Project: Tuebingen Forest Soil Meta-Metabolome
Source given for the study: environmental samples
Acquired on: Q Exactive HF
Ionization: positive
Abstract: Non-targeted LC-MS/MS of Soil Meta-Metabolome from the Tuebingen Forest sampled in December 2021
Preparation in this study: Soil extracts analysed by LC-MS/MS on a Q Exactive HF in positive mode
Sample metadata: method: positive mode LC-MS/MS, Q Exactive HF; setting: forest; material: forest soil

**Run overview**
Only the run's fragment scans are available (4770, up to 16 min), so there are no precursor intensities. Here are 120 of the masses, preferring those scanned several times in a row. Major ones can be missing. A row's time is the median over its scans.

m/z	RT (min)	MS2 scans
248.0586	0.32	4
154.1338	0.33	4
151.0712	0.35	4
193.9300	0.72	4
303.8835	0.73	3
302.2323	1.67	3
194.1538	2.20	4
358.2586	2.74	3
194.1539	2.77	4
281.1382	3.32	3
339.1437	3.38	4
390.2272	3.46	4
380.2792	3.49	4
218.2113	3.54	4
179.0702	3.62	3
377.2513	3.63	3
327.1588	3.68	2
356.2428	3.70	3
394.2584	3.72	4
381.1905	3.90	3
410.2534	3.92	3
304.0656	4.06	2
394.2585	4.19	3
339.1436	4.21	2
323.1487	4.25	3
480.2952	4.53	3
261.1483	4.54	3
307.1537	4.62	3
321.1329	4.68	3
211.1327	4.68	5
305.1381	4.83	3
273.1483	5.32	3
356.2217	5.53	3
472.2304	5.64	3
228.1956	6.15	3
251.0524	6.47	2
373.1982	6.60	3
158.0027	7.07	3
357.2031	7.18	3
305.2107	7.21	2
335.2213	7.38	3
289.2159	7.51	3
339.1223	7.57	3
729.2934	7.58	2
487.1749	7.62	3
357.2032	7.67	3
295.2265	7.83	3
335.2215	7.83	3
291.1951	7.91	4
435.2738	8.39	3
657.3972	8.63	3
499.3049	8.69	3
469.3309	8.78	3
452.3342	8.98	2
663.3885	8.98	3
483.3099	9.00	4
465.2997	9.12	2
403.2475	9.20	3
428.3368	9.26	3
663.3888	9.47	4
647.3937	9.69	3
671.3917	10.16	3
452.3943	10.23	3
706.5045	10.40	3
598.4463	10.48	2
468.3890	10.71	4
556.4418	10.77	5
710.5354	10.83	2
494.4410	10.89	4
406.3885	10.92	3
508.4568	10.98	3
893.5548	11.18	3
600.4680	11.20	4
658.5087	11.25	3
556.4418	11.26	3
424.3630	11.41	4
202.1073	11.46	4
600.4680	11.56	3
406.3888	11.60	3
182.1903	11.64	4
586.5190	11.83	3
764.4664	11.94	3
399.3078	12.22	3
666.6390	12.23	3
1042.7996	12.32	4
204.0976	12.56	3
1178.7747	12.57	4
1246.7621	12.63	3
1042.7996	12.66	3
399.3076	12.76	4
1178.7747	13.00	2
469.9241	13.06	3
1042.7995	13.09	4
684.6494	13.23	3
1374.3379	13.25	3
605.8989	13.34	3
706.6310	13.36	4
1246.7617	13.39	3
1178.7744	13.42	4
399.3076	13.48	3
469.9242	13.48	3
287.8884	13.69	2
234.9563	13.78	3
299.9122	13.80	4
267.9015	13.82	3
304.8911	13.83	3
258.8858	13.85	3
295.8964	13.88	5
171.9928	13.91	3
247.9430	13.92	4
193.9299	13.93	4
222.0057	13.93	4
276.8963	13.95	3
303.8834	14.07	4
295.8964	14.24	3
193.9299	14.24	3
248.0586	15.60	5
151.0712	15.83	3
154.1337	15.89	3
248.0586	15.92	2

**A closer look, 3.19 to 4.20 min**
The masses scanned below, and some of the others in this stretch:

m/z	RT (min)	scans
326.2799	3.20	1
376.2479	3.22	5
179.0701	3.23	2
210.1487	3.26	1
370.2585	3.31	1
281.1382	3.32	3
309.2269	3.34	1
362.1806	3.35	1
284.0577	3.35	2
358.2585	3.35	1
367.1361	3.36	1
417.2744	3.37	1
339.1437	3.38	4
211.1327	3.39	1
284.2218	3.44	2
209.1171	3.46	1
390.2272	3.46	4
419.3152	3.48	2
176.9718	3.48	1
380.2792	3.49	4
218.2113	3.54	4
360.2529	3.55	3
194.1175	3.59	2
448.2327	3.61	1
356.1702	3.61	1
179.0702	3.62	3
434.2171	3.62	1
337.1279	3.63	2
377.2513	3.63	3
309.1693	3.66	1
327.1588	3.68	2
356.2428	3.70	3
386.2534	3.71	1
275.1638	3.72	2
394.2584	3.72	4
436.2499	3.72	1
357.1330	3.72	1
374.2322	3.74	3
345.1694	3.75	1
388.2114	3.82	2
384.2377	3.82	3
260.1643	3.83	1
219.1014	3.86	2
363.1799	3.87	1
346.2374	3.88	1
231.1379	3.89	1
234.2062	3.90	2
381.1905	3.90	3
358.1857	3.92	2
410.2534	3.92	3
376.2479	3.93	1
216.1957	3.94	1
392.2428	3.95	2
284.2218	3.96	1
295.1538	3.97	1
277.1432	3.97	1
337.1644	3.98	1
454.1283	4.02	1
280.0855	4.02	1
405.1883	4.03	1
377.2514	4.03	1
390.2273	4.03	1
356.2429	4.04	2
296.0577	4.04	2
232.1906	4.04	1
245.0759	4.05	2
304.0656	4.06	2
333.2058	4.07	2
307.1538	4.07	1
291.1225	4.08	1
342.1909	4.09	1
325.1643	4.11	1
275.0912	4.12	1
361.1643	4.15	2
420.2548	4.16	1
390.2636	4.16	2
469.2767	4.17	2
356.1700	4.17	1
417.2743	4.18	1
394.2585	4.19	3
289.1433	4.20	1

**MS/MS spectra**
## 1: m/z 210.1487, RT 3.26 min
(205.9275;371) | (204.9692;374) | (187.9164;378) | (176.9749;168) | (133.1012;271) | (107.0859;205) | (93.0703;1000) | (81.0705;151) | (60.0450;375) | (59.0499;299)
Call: Composition C12H20NO2+; not identified further. Confidence 1.00.
Peak formulas, by exact mass:
  107.0859 C8H11+ (C4H9NO2 lost)
  93.0703 C7H9+ (C5H11NO2 lost)
  81.0705 C6H9+ (C6H11NO2 lost)
  60.0450 C2H6NO+ (C10H14O lost)
  59.0499 C3H7O+ (C9H13NO lost)

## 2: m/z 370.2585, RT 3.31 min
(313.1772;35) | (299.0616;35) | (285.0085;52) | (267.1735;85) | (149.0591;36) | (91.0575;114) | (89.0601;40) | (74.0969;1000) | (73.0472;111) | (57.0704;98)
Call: Composition C20H36NO5+; not identified further. Confidence 0.96.
Peak formulas, by exact mass:
  57.0704 C4H9+

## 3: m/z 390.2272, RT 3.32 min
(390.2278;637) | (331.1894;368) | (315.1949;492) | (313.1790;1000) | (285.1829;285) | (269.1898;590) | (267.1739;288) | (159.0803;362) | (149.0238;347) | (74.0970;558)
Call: Composition C22H32NO5+; not identified further. Confidence 0.95.
Peak formulas, by exact mass:
  390.2278 C22H32NO5+ (precursor)
  315.1949 C20H27O3+ (C2H5NO2 lost)
  313.1790 C20H25O3+ (C2H7NO2 lost)
  269.1898 C19H25O+ (C3H7NO4 lost)
  267.1739 C19H23O+ (C3H9NO4 lost)
  159.0803 C11H11O+
  149.0238 C8H5O3+

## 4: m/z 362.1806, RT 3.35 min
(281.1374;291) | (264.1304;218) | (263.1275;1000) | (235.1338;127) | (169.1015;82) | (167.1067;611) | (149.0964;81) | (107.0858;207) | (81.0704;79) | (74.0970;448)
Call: Composition C16H28NO8+; not identified further. Confidence 0.95.
Peak formulas, by exact mass:
  263.1275 C15H19O4+
  235.1338 C14H19O3+
  169.1015 C13H13+
  167.1067 C10H15O2+ (C6H13NO6 lost)
  107.0858 C8H11+
  81.0704 C6H9+

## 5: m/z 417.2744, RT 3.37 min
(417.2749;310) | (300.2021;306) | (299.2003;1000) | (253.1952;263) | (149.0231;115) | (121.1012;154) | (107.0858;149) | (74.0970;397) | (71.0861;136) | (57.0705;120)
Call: Composition C24H37N2O4+; not identified further. Another ion of the same compound would help confirm this. Confidence 0.94.
Peak formulas, by exact mass:
  417.2749 C24H37N2O4+ (precursor)
  299.2003 C20H27O2+ (C4H10N2O2 lost)
  253.1952 C19H25+ (C5H12N2O4 lost)
  149.0231 C8H5O3+
  107.0858 C8H11+
  74.0970 C4H12N+
  71.0861 C5H11+
  57.0705 C4H9+

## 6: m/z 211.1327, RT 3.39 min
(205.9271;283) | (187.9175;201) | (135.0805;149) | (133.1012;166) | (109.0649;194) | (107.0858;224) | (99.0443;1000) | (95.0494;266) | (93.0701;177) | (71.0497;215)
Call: Likely formula C12H18O3 ([M+H]+, ion C12H19O3+). Confidence 0.92.
Peak formulas, by exact mass:
  135.0805 C9H11O+ (C3H8O2 lost)
  109.0649 C7H9O+ (C5H10O2 lost)
  107.0858 C8H11+ (C4H8O3 lost)
  99.0443 C5H7O2+ (C7H12O lost)
  95.0494 C6H7O+ (C6H12O2 lost)
  93.0701 C7H9+ (C5H10O3 lost)
  71.0497 C4H7O+ (C8H12O2 lost)

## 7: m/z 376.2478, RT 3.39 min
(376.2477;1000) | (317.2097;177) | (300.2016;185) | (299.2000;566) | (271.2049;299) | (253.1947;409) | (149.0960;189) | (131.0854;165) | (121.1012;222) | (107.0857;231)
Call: Composition C22H34NO4+; not identified further. Confidence 1.00.
Peak formulas, by exact mass:
  376.2477 C22H34NO4+ (precursor)
  299.2000 C20H27O2+ (C2H7NO2 lost)
  271.2049 C19H27O+ (C3H7NO3 lost)
  253.1947 C19H25+ (C3H9NO4 lost)
  107.0857 C8H11+

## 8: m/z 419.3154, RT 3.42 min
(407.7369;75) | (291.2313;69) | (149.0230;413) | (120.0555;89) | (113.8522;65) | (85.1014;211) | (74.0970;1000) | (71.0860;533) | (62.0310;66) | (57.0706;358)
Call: Likely formula C26H42O4 ([M+H]+, ion C26H43O4+). Confidence 0.98.
Peak formulas, by exact mass:
  291.2313 C19H31O2+ (C7H12O2 lost)
  149.0230 C8H5O3+
  85.1014 C6H13+
  71.0860 C5H11+
  57.0706 C4H9+

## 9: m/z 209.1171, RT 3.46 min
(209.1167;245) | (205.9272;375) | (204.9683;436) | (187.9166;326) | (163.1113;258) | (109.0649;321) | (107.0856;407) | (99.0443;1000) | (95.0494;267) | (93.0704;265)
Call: Composition C12H17O3+; not identified further. Confidence 0.98.
Peak formulas, by exact mass:
  209.1167 C12H17O3+ (precursor)
  163.1113 C11H15O+ (CH2O2 lost)
  109.0649 C7H9O+ (C5H8O2 lost)
  107.0856 C8H11+ (C4H6O3 lost)
  99.0443 C5H7O2+ (C7H10O lost)
  95.0494 C6H7O+ (C6H10O2 lost)
  93.0704 C7H9+ (C5H8O3 lost)

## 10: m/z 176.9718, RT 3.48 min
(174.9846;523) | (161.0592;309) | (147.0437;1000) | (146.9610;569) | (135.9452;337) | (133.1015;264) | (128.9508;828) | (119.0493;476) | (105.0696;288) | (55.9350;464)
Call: Likely iron adduct ion: FeC4H6N2ONa+. Confidence 0.95.

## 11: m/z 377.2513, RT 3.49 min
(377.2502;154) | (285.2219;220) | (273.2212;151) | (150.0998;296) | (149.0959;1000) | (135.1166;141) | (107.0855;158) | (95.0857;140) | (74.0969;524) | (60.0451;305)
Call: Tentative composition C22H34NO4+. What was isolated is the M+1 isotope of that ion. Confidence 0.84.

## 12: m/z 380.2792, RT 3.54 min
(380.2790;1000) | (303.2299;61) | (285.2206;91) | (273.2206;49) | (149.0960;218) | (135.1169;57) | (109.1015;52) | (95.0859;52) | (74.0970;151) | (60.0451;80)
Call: Composition C22H38NO4+; not identified further. Confidence 1.00.
Peak formulas, by exact mass:
  380.2790 C22H38NO4+ (precursor)
  285.2206 C20H29O+
  273.2206 C19H29O+ (C3H9NO3 lost)
  109.1015 C8H13+
  95.0859 C7H11+
  74.0970 C4H12N+
  60.0451 C2H6NO+

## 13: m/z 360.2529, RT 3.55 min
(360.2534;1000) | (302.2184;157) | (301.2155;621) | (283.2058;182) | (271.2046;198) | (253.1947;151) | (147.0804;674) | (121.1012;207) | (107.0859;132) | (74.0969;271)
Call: Composition C22H34NO3+; not identified further. Confidence 1.00.
Peak formulas, by exact mass:
  360.2534 C22H34NO3+ (precursor)
  301.2155 C20H29O2+ (C2H5NO lost)
  283.2058 C20H27O+ (C2H7NO2 lost)
  253.1947 C19H25+ (C3H9NO3 lost)
  147.0804 C10H11O+
  107.0859 C8H11+
  74.0969 C4H12N+

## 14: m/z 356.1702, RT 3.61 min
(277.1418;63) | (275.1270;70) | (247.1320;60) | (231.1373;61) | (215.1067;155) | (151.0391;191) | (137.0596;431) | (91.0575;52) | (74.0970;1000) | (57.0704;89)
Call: Tentative composition C17H26NO7+. Confidence 0.62.
Peak formulas, by exact mass:
  275.1270 C16H19O4+
  247.1320 C15H19O3+ (C2H7NO4 lost)
  231.1373 C15H19O2+ (C2H7NO5 lost)
  215.1067 C14H15O2+
  151.0391 C8H7O3+
  137.0596 C8H9O2+
  74.0970 C4H12N+
  57.0704 C4H9+

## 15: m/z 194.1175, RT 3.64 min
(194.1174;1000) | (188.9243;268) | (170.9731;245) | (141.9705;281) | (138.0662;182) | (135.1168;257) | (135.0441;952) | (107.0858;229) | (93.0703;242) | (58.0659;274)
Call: Likely formula C11H15NO2 ([M+H]+, ion C11H16NO2+). Confidence 0.80.
Peak formulas, by exact mass:
  194.1174 C11H16NO2+ (precursor)
  135.0441 C8H7O2+ (C3H9N lost)
  107.0858 C8H11+ (C3H5NO2 lost)
  93.0703 C7H9+ (C4H7NO2 lost)
  58.0659 C3H8N+ (C8H8O2 lost)

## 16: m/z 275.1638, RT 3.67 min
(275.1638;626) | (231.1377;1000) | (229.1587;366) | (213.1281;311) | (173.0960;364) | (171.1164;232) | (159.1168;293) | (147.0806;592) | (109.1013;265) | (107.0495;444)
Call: Composition C17H23O3+; not identified further. Confidence 1.00.
Peak formulas, by exact mass:
  275.1638 C17H23O3+ (precursor)
  231.1377 C15H19O2+ (C2H4O lost)
  229.1587 C16H21O+ (CH2O2 lost)
  213.1281 C15H17O+ (C2H6O2 lost)
  173.0960 C12H13O+ (C5H10O2 lost)
  147.0806 C10H11O+ (C7H12O2 lost)
  109.1013 C8H13+ (C9H10O3 lost)
  107.0495 C7H7O+ (C10H16O2 lost)
Structure candidates for C17H22O3 [M+H]+, most likely first:
  Podocarpic acid, CC1(C(=O)O)CCCC2(C)c3cc(O)ccc3CCC12 33%
  C=C1CCCC2(C)Cc3occ(C)c3C(OC(C)=O)C12 4%
  something else 63%

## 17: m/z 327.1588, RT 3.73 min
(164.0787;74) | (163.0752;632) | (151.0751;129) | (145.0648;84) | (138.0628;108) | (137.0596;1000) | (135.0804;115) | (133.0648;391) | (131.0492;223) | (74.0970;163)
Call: Composition C20H23O4+; not identified further. Confidence 1.00.
Peak formulas, by exact mass:
  163.0752 C10H11O2+ (C10H12O2 lost)
  151.0751 C9H11O2+ (C11H12O2 lost)
  145.0648 C10H9O+ (C10H14O3 lost)
  137.0596 C8H9O2+ (C12H14O2 lost)
  135.0804 C9H11O+ (C11H12O3 lost)
  133.0648 C9H9O+ (C11H14O3 lost)
  131.0492 C9H7O+ (C11H16O3 lost)

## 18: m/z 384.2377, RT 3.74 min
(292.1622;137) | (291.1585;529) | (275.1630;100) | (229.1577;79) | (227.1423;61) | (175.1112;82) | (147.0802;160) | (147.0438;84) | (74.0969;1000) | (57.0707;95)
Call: Tentative composition C20H34NO6+. Confidence 0.79.
Peak formulas, by exact mass:
  291.1585 C17H23O4+
  175.1112 C12H15O+
  147.0802 C10H11O+
  147.0438 C9H7O2+
  57.0707 C4H9+

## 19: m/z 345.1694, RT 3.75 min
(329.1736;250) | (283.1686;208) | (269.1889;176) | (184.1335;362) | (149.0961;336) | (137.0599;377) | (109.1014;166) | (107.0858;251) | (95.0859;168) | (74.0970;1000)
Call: Composition C20H25O5+; not identified further. Confidence 0.90.
Peak formulas, by exact mass:
  283.1686 C19H23O2+ (CH2O3 lost)
  137.0599 C8H9O2+
  109.1014 C8H13+
  107.0858 C8H11+
  95.0859 C7H11+

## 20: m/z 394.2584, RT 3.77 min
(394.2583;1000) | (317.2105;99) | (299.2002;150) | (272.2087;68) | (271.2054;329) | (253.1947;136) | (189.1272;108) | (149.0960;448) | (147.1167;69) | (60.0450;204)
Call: Composition C22H36NO5+; not identified further. Confidence 1.00.
Peak formulas, by exact mass:
  394.2583 C22H36NO5+ (precursor)
  317.2105 C20H29O3+ (C2H7NO2 lost)
  299.2002 C20H27O2+
  271.2054 C19H27O+ (C3H9NO4 lost)
  253.1947 C19H25+
  189.1272 C13H17O+
  60.0450 C2H6NO+

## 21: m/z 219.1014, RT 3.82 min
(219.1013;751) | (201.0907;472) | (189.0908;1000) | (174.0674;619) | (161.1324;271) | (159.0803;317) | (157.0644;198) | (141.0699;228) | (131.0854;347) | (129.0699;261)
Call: Composition C13H15O3+; not identified further. Confidence 1.00.
Peak formulas, by exact mass:
  219.1013 C13H15O3+ (precursor)
  201.0907 C13H13O2+ (H2O lost)
  189.0908 C12H13O2+ (CH2O lost)
  174.0674 C11H10O2+•
  159.0803 C11H11O+ (C2H4O2 lost)
  157.0644 C11H9O+ (C2H6O2 lost)
  141.0699 C11H9+ (C2H6O3 lost)
  129.0699 C10H9+ (C3H6O3 lost)

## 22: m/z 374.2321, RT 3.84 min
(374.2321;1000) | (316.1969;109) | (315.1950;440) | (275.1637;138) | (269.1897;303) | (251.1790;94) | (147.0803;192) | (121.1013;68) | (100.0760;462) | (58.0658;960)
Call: Tentative composition C22H32NO4+. Confidence 0.75.
Peak formulas, by exact mass:
  374.2321 C22H32NO4+ (precursor)
  315.1950 C20H27O3+ (C2H5NO lost)
  275.1637 C17H23O3+ (C5H9NO lost)
  269.1897 C19H25O+ (C3H7NO3 lost)
  251.1790 C19H23+ (C3H9NO4 lost)
  147.0803 C10H11O+
  100.0760 C5H10NO+
  58.0658 C3H8N+

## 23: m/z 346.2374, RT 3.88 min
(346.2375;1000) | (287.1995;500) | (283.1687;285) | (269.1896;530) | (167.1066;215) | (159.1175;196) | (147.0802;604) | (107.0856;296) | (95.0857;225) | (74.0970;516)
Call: Composition C21H32NO3+; not identified further. Confidence 0.99.
Peak formulas, by exact mass:
  346.2375 C21H32NO3+ (precursor)
  283.1687 C19H23O2+
  269.1896 C19H25O+ (C2H7NO2 lost)
  167.1066 C10H15O2+ (C11H17NO lost)
  147.0802 C10H11O+ (C11H21NO2 lost)
  107.0856 C8H11+
  95.0857 C7H11+

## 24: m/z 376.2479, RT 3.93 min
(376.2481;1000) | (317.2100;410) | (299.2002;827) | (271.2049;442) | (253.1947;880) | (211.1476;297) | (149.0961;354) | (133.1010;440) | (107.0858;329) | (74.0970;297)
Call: Composition C22H34NO4+; not identified further. Confidence 1.00.
Peak formulas, by exact mass:
  376.2481 C22H34NO4+ (precursor)
  299.2002 C20H27O2+ (C2H7NO2 lost)
  271.2049 C19H27O+ (C3H7NO3 lost)
  253.1947 C19H25+ (C3H9NO4 lost)
  211.1476 C16H19+ (C6H15NO4 lost)
  107.0858 C8H11+

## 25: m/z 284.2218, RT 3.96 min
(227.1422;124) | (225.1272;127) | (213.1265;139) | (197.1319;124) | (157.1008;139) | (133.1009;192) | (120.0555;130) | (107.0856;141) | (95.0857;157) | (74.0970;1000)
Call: Composition C16H30NO3+; not identified further. Confidence 0.99.
Peak formulas, by exact mass:
  107.0856 C8H11+ (C8H19NO3 lost)
  95.0857 C7H11+ (C9H19NO3 lost)

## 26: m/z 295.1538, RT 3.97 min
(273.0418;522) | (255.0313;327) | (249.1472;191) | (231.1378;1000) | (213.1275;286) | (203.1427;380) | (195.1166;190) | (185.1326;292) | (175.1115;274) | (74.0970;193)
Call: Likely formula C16H22O5 ([M+H]+, ion C16H23O5+). Confidence 0.97.
Peak formulas, by exact mass:
  231.1378 C15H19O2+ (CH2O2 + H2O lost)
  213.1275 C15H17O+
  203.1427 C14H19O+ (C2H4O4 lost)
  195.1166 C15H15+
  185.1326 C14H17+ (C2H6O5 lost)
  175.1115 C12H15O+ (C4H8O4 lost)

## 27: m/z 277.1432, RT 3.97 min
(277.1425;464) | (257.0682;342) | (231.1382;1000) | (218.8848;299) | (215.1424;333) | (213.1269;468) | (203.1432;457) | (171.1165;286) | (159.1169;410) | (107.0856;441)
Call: Elutes with scan 26, and the two masses fit one molecule, C16H22O5, as [M+H]+ there and [M+H-H2O]+ here. That would make the ion C16H21O4+.
Peak formulas, by exact mass:
  277.1425 C16H21O4+ (precursor)
  231.1382 C15H19O2+ (CH2O2 lost)
  215.1424 C15H19O+ (CH2O3 lost)
  213.1269 C15H17O+ (CH2O2 + H2O lost)
  203.1432 C14H19O+ (C2H2O3 lost)
  107.0856 C8H11+ (C8H10O4 lost)

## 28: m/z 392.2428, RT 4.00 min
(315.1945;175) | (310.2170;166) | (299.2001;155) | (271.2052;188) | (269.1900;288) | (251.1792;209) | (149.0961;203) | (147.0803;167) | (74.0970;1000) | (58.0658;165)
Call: Composition C22H34NO5+; not identified further. Confidence 1.00.
Peak formulas, by exact mass:
  310.2170 C21H28NO+
  299.2001 C20H27O2+ (C2H7NO3 lost)
  271.2052 C19H27O+ (C3H7NO4 lost)
  269.1900 C19H25O+ (C3H9NO4 lost)
  251.1792 C19H23+
  147.0803 C10H11O+
  74.0970 C4H12N+
  58.0658 C3H8N+

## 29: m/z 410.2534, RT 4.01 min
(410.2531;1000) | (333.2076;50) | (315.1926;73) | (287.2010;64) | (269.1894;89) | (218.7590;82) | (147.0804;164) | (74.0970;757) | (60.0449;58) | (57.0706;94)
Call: Composition C22H36NO6+; not identified further. Confidence 0.99.
Peak formulas, by exact mass:
  410.2531 C22H36NO6+ (precursor)
  287.2010 C19H27O2+ (C3H9NO4 lost)
  269.1894 C19H25O+
  147.0804 C10H11O+
  74.0970 C4H12N+
  60.0449 C2H6NO+
  57.0706 C4H9+

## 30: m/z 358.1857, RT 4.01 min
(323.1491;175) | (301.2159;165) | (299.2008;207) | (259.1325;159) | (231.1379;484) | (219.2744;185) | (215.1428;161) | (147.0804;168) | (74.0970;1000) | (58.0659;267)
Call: Composition C17H28NO7+; not identified further. Confidence 0.98.
Peak formulas, by exact mass:
  323.1491 C17H23O6+ (H2O + NH3 lost)
  259.1325 C16H19O3+
  231.1379 C15H19O2+
  215.1428 C15H19O+
  147.0804 C10H11O+

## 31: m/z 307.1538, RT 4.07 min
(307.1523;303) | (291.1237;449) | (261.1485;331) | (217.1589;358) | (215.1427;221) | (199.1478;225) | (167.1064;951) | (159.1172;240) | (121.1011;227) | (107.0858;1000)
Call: Composition C17H23O5+; not identified further. Confidence 1.00.
Peak formulas, by exact mass:
  307.1523 C17H23O5+ (precursor)
  291.1237 C16H19O5+ (CH4 lost)
  261.1485 C16H21O3+ (CH2O2 lost)
  217.1589 C15H21O+ (C2H2O4 lost)
  215.1427 C15H19O+ (C2H4O4 lost)
  199.1478 C15H19+ (C2H4O5 lost)
  167.1064 C10H15O2+ (C7H8O3 lost)
  107.0858 C8H11+

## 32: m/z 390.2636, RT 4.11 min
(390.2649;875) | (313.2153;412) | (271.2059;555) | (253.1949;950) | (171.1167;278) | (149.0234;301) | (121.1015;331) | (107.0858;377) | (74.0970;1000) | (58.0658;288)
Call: Composition C23H36NO4+; not identified further. Confidence 0.99.
Peak formulas, by exact mass:
  390.2649 C23H36NO4+ (precursor)
  271.2059 C19H27O+ (C4H9NO3 lost)
  253.1949 C19H25+ (C4H11NO4 lost)
  149.0234 C8H5O3+
  107.0858 C8H11+
  74.0970 C4H12N+
  58.0658 C3H8N+

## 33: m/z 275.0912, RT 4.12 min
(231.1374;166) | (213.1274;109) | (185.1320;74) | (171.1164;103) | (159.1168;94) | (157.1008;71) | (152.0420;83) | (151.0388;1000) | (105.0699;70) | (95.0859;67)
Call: Likely formula C15H14O5 ([M+H]+, ion C15H15O5+). Confidence 0.89.
Peak formulas, by exact mass:
  157.1008 C12H13+ (C3H2O5 lost)
  151.0388 C8H7O3+ (C7H8O2 lost)
  105.0699 C8H9+ (C7H6O5 lost)
  95.0859 C7H11+ (C8H4O5 lost)

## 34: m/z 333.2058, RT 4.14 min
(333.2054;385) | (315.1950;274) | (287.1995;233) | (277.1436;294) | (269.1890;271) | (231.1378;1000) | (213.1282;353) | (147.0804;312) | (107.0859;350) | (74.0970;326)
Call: Likely formula C20H28O4 ([M+H]+, ion C20H29O4+). Confidence 0.87.
Peak formulas, by exact mass:
  333.2054 C20H29O4+ (precursor)
  315.1950 C20H27O3+ (H2O lost)
  277.1436 C16H21O4+ (C4H8 lost)
  231.1378 C15H19O2+ (C5H10O2 lost)
  213.1282 C15H17O+ (C5H12O3 lost)
  147.0804 C10H11O+ (C10H18O3 lost)
  107.0859 C8H11+

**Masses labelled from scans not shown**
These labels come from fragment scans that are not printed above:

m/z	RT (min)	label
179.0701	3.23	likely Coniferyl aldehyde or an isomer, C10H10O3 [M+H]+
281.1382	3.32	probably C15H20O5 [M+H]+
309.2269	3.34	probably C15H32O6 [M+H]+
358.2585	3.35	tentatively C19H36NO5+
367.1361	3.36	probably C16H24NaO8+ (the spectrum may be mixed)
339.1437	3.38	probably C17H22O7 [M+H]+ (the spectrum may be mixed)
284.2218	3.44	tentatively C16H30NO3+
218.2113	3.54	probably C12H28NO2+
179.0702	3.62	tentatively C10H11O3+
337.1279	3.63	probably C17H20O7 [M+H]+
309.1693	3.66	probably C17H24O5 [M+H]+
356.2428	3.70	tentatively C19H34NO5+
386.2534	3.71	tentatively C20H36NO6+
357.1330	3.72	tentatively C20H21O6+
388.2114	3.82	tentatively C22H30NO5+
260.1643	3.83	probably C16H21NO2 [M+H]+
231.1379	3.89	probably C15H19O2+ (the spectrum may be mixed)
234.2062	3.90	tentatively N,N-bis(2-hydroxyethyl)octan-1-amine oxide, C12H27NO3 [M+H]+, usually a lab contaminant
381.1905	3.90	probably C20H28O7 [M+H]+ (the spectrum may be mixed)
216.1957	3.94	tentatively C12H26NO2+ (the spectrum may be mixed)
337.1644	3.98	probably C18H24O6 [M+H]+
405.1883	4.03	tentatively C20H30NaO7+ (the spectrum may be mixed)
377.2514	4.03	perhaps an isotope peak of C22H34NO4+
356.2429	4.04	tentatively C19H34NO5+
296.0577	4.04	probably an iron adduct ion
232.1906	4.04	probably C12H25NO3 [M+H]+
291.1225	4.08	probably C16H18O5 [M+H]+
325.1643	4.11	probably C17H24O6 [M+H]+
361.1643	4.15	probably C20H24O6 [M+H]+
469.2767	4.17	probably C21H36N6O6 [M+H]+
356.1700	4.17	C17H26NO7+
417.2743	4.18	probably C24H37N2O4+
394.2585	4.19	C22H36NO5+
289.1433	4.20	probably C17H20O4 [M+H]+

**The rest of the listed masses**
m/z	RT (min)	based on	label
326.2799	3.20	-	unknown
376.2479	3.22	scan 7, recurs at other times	C22H34NO4+ (perhaps background, or a peak's tail)
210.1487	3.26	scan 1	C12H20NO2+
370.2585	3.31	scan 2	C20H36NO5+
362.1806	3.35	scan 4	C16H28NO8+
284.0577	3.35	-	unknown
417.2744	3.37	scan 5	probably C24H37N2O4+
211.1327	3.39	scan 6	probably C12H18O3 [M+H]+
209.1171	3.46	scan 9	C12H17O3+
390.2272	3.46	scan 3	C22H32NO5+
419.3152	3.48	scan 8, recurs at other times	probably C26H42O4 [M+H]+ (perhaps background, or a peak's tail)
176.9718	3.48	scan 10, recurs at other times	probably an iron adduct ion (perhaps background, or a peak's tail)
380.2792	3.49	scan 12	C22H38NO4+
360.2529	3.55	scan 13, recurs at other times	C22H34NO3+ (perhaps background, or a peak's tail)
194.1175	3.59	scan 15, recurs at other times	probably C11H15NO2 [M+H]+ (perhaps background, or a peak's tail)
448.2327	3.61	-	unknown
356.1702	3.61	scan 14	tentatively C17H26NO7+
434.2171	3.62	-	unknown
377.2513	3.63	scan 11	perhaps an isotope peak of C22H34NO4+
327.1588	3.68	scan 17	C20H23O4+
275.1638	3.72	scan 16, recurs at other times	C17H23O3+ (perhaps background, or a peak's tail)
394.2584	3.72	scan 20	C22H36NO5+
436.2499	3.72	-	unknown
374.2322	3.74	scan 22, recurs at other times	tentatively C22H32NO4+ (perhaps background, or a peak's tail)
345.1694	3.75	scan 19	C20H25O5+
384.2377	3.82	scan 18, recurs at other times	tentatively C20H34NO6+ (perhaps background, or a peak's tail)
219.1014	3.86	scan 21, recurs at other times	C13H15O3+ (perhaps background, or a peak's tail)
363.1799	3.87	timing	probably [M+H-H2O]+ of the molecule that gives 381.1905 (C20H28O7)
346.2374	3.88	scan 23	C21H32NO3+
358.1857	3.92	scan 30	C17H28NO7+
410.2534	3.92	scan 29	C22H36NO6+
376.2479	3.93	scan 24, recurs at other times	C22H34NO4+ (perhaps background, or a peak's tail)
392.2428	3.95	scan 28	C22H34NO5+
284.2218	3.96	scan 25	C16H30NO3+
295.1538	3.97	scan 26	probably C16H22O5 [M+H]+
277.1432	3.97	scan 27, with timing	probably [M+H-H2O]+ of the molecule that gives 295.1538 (C16H22O5)
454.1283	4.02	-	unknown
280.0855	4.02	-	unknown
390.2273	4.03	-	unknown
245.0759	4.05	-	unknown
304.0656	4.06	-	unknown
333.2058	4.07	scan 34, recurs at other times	probably C20H28O4 [M+H]+ (perhaps background, or a peak's tail)
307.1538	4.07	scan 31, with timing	probably [M+H-H2O]+ of the molecule that gives 325.1643 (C17H24O6)
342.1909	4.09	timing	probably [M+NH4]+ of the molecule that gives 325.1643 (C17H24O6)
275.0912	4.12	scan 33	probably C15H14O5 [M+H]+
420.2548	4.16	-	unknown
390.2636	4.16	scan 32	C23H36NO4+

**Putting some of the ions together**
- At 3.90 min, 2 masses probably come from one molecule, C20H28O7: 381.1905 [M+H]+ and 363.1799 [M+H-H2O]+.
- At 3.97 min, 2 masses probably come from one molecule, C16H22O5: 295.1538 [M+H]+ and 277.1432 [M+H-H2O]+.
- At 4.11 min, 3 masses probably come from one molecule, C17H24O6: 325.1643 [M+H]+, 342.1909 [M+NH4]+ and 307.1538 [M+H-H2O]+.